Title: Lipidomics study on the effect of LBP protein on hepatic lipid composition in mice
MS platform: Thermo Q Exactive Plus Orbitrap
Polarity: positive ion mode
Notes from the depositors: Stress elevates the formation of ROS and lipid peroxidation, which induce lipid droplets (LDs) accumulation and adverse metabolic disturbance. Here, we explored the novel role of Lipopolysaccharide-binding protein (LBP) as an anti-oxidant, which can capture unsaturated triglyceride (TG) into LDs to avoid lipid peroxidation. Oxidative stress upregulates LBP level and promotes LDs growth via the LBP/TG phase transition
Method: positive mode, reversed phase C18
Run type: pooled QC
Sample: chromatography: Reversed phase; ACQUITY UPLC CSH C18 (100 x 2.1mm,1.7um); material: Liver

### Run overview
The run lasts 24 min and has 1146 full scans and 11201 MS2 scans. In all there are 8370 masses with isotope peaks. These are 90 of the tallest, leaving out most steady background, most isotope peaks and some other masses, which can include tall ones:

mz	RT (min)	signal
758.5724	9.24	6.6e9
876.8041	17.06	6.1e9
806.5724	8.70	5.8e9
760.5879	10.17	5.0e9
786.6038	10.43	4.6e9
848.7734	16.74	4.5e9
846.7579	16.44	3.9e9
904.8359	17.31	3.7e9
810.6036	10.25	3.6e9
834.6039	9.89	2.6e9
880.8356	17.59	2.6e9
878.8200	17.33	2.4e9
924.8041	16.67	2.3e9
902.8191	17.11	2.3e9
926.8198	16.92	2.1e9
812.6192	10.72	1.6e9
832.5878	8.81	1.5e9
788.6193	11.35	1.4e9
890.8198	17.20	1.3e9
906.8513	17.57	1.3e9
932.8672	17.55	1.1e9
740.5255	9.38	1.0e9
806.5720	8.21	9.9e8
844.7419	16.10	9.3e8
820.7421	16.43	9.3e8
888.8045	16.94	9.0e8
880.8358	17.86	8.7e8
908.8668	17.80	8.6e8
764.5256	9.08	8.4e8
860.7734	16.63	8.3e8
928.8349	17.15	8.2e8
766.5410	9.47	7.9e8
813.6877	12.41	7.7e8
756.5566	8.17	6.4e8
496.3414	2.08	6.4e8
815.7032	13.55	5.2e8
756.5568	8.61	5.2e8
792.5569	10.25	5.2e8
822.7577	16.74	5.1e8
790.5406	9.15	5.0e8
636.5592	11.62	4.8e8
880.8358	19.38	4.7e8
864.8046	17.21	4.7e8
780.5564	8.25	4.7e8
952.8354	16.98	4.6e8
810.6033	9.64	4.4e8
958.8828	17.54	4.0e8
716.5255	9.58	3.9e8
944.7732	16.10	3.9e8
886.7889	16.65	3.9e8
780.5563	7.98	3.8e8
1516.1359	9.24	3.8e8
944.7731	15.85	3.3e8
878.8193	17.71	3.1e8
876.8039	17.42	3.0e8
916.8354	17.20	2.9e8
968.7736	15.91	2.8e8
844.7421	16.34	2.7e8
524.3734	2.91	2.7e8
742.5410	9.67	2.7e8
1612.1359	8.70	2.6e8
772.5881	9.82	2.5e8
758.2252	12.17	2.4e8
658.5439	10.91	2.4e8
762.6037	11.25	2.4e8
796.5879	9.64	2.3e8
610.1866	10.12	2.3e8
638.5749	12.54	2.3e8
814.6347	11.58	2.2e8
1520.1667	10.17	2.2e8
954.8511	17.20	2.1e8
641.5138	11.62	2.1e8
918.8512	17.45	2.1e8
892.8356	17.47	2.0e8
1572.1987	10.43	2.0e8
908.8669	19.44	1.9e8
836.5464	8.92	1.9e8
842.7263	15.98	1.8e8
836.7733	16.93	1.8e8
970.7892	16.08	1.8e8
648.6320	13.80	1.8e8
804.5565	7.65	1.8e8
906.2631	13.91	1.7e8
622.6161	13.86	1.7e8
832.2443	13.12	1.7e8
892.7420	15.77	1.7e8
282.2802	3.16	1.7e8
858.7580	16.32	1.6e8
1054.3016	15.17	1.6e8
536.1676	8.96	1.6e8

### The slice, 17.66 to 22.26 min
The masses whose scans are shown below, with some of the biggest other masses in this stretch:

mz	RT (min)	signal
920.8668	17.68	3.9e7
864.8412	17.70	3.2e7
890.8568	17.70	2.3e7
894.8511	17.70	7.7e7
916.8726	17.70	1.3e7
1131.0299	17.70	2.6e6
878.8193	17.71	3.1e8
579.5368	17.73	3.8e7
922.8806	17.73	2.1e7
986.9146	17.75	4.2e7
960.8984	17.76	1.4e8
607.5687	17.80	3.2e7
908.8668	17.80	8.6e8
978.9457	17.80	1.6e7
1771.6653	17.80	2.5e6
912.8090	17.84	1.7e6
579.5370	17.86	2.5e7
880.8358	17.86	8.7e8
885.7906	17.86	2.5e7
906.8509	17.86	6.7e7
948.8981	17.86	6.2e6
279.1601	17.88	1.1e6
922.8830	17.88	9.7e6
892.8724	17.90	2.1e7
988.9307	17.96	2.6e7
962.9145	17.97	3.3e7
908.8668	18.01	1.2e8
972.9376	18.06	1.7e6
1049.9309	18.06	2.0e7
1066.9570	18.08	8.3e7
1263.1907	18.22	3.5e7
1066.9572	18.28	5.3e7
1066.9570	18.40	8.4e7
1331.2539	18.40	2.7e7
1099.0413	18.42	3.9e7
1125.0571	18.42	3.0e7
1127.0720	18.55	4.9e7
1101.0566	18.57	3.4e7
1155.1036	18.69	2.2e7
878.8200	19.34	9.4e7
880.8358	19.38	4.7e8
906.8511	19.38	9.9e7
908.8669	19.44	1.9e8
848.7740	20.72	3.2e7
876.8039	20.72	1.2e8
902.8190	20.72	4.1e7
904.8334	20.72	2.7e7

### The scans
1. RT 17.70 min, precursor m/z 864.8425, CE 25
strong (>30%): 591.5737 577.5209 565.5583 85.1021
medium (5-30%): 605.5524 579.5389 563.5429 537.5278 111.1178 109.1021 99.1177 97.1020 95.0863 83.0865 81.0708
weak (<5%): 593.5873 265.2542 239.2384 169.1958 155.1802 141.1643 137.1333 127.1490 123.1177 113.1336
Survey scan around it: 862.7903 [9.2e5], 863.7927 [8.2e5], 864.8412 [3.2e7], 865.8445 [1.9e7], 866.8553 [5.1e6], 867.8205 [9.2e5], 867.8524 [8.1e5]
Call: C55H110NO5+; most likely C55H106O5 as [M+NH4]+. No structure assigned.

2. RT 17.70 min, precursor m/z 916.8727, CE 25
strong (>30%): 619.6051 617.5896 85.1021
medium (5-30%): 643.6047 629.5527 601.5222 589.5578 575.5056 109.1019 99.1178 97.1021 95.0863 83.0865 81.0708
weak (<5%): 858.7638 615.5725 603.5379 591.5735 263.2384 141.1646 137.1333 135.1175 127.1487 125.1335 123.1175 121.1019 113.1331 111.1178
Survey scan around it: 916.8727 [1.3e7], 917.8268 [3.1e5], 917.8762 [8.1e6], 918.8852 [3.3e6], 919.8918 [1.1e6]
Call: Best ion formula, uncertain: C59H114NO5+.

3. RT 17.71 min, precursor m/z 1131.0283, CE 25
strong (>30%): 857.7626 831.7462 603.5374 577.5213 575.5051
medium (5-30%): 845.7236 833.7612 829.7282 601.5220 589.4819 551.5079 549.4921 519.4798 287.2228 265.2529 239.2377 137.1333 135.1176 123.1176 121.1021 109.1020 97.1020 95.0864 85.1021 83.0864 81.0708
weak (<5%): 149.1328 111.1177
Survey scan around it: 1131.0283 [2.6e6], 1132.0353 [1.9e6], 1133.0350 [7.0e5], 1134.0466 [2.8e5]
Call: Best ion formula, uncertain: C71H136NO8+.

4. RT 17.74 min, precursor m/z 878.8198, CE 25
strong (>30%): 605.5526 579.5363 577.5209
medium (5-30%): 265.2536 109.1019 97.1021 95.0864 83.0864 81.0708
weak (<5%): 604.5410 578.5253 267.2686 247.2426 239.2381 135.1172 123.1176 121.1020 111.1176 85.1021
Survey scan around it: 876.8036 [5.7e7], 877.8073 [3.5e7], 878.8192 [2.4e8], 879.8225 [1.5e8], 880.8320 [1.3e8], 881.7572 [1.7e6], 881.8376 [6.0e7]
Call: Level 3: TG 52:1 | C55H104O6 | [M+NH4]+.

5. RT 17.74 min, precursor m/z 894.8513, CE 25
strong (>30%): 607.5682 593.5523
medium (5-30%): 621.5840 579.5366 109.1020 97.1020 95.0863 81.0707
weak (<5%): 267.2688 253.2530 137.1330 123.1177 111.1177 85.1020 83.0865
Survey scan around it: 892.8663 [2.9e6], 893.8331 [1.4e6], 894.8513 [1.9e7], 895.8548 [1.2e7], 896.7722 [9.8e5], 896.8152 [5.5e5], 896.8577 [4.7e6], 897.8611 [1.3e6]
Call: Level 3: TG 53:0 | C56H108O6 | [M+NH4]+.

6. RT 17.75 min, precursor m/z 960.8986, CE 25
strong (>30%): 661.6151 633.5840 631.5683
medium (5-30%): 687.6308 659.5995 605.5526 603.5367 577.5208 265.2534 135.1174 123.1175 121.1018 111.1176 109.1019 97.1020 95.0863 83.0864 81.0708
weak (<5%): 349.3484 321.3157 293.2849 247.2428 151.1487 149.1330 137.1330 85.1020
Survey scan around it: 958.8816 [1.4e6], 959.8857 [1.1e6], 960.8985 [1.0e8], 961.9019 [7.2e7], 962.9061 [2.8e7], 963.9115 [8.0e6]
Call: [M+NH4]+ of TG 58:2, C61H114O6 (rule-based lipid annotation). Sum composition; the individual chains are not resolved.

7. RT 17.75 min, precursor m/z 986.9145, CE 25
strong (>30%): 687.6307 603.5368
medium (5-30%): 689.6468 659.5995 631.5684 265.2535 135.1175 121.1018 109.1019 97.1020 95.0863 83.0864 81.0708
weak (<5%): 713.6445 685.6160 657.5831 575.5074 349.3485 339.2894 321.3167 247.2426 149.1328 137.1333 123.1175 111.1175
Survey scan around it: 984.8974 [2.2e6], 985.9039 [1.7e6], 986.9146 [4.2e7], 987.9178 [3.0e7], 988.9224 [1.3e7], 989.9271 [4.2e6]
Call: [M+NH4]+ of TG 60:3, C63H116O6 (rule-based lipid annotation).

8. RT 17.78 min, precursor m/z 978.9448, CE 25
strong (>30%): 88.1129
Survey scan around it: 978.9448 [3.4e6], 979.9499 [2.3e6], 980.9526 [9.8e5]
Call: Ion formula C62H124NO6+; adduct and structure open.

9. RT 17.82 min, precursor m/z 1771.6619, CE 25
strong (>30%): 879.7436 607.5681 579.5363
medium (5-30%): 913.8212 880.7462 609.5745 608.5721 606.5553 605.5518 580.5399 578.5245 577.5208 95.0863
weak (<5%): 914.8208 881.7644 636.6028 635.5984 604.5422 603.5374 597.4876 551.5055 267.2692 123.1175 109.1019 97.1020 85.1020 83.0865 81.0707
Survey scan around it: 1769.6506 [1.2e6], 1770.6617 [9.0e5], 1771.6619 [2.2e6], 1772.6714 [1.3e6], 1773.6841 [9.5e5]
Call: Best ion formula, uncertain: C112H220NO12+. This ion alone may not settle the call. Much of the strong signal is not assigned to this ion.

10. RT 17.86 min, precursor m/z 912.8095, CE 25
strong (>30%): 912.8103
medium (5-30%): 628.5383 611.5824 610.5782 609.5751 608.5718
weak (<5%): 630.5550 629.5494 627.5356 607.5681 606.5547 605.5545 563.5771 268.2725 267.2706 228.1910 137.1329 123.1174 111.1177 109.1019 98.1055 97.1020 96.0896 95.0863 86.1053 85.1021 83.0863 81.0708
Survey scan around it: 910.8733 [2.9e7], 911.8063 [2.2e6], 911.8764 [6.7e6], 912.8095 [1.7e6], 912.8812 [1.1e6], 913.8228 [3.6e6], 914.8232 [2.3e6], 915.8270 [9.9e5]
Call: Best ion formula, uncertain: C57H108NaO6+. What was isolated is the M+1 isotope of that ion.

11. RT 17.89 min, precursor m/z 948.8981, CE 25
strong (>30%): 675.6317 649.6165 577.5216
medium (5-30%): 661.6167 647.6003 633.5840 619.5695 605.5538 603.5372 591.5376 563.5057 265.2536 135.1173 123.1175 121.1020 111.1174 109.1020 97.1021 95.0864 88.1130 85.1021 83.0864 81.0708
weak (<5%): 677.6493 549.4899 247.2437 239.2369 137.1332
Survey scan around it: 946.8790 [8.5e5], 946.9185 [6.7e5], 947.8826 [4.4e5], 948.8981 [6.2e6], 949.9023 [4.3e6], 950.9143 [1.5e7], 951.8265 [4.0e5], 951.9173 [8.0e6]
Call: Ion formula C60H118NO6+; adduct and structure open. Class: Glycerolipids.

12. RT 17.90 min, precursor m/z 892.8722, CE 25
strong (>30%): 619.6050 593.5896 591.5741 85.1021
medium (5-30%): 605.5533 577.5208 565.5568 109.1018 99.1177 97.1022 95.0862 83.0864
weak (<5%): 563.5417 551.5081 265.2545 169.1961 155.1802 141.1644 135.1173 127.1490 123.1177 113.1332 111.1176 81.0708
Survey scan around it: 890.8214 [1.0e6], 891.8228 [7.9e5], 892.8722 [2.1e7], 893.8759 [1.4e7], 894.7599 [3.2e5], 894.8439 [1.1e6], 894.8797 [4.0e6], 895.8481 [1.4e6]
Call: C57H110O5, [M+NH4]+: TG O-54:1 or an isomer (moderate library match).

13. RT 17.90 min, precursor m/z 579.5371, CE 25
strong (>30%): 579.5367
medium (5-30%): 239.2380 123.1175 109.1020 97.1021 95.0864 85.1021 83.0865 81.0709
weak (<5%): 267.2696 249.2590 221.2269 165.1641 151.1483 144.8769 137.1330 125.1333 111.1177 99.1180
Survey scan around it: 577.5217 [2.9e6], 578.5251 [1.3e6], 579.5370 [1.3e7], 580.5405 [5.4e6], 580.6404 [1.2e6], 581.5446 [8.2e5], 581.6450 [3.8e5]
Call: Ion formula C37H71O4+; adduct and structure open.

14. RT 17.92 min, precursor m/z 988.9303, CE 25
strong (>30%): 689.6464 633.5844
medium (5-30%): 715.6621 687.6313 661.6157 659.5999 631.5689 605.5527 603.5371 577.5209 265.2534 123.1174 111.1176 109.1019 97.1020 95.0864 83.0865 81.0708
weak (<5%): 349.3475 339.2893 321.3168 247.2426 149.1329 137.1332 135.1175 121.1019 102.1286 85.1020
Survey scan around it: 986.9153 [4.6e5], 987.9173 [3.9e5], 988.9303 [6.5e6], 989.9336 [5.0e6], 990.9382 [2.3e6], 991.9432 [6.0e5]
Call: [M+NH4]+ of TG 60:2, C63H118O6 (rule-based lipid annotation). Sum composition; the individual chains are not resolved.

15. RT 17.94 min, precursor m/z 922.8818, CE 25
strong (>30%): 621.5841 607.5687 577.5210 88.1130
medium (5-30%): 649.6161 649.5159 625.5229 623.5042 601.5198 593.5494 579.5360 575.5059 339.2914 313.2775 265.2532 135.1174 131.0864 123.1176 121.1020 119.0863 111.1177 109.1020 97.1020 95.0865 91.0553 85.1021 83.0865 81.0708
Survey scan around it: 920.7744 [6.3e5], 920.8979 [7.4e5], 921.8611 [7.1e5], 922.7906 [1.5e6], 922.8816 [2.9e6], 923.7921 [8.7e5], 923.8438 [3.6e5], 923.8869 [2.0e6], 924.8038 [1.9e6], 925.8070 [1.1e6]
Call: Ion formula C58H116NO6+; adduct and structure open.

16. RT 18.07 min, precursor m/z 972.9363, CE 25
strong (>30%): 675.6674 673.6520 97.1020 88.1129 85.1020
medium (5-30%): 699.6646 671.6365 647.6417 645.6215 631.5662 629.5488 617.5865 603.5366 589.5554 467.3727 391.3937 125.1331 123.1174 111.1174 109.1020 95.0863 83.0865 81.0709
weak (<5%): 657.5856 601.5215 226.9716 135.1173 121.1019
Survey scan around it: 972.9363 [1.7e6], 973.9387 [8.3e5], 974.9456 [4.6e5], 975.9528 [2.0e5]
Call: Best ion formula, uncertain: C63H122NO5+. This ion alone may not settle the call.

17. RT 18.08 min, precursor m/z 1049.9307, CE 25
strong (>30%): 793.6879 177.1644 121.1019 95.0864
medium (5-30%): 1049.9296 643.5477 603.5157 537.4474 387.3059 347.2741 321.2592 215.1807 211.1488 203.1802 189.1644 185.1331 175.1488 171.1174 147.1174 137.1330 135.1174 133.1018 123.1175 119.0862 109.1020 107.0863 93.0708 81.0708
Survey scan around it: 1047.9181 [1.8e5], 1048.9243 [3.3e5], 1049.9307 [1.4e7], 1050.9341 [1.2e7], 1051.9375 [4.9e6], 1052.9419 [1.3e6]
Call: Best ion formula, uncertain: C72H121O4+. This ion alone may not settle the call.

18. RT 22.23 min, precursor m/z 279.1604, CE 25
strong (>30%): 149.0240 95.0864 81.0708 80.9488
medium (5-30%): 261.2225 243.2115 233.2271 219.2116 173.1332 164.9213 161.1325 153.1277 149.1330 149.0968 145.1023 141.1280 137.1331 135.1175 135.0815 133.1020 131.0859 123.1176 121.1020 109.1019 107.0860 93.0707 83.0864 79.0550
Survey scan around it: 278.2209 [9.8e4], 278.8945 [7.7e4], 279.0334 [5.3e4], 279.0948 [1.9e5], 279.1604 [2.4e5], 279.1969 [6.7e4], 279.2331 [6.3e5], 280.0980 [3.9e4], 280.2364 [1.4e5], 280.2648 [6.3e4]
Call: C16H23O4+; most likely C16H22O4 as [M+H]+. No structure assigned.
Possible structures for C16H22O4 [M+H]+ (probability): Dibutyl phthalate, CCCCOC(=O)c1ccccc1C(=O)OCCCC, p=20%; Diisobutyl phthalate, CC(C)COC(=O)c1ccccc1C(=O)OCC(C)C, p=4%; other, p=76%

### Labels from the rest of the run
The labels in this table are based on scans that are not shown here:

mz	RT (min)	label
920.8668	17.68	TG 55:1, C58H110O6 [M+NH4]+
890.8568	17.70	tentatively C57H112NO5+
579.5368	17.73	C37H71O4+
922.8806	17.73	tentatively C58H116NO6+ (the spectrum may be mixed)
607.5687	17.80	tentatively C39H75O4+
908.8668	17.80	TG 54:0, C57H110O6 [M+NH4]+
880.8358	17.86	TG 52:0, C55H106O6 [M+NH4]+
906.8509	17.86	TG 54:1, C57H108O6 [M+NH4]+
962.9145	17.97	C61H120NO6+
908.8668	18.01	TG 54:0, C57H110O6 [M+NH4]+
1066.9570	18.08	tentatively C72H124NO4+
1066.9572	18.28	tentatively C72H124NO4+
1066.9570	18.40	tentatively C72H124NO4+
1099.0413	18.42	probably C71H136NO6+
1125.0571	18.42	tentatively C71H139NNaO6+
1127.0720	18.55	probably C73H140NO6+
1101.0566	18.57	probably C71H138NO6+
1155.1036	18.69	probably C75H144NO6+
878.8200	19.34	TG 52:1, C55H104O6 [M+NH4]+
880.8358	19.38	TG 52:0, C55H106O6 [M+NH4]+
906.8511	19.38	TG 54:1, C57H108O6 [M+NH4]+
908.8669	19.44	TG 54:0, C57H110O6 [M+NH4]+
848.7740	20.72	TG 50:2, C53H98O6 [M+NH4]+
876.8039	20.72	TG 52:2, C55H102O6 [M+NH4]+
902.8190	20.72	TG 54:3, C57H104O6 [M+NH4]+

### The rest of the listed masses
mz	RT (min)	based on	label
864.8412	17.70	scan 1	probably C55H106O5 [M+NH4]+
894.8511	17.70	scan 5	TG 53:0, C56H108O6 [M+NH4]+
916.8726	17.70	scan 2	tentatively C59H114NO5+
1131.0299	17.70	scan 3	tentatively C71H136NO8+
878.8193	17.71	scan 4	TG 52:1, C55H104O6 [M+NH4]+
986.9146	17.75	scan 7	TG 60:3, C63H116O6 [M+NH4]+
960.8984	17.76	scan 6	TG 58:2, C61H114O6 [M+NH4]+
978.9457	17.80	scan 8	C62H124NO6+
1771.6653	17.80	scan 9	tentatively C112H220NO12+ (the spectrum may be mixed)
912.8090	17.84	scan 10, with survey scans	probably an isotope peak of 911.8071
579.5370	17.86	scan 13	C37H71O4+
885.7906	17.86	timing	probably [M+Na]+ of the molecule that gives 880.8358 (TG 52:0)
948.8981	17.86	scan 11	C60H118NO6+
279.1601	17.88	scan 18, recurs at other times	probably C16H22O4 [M+H]+ (perhaps background, or a peak's tail)
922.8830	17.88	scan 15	C58H116NO6+
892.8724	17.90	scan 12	tentatively TG O-54:1 or an isomer, C57H110O5 [M+NH4]+
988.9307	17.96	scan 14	TG 60:2, C63H118O6 [M+NH4]+
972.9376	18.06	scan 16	tentatively C63H122NO5+
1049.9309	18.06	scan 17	tentatively C72H121O4+
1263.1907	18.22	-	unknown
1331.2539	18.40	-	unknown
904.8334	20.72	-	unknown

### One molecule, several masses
- At 17.86 min, 2 masses probably come from one molecule, TG 52:0 (C55H106O6): 880.8358 [M+NH4]+ and 885.7906 [M+Na]+.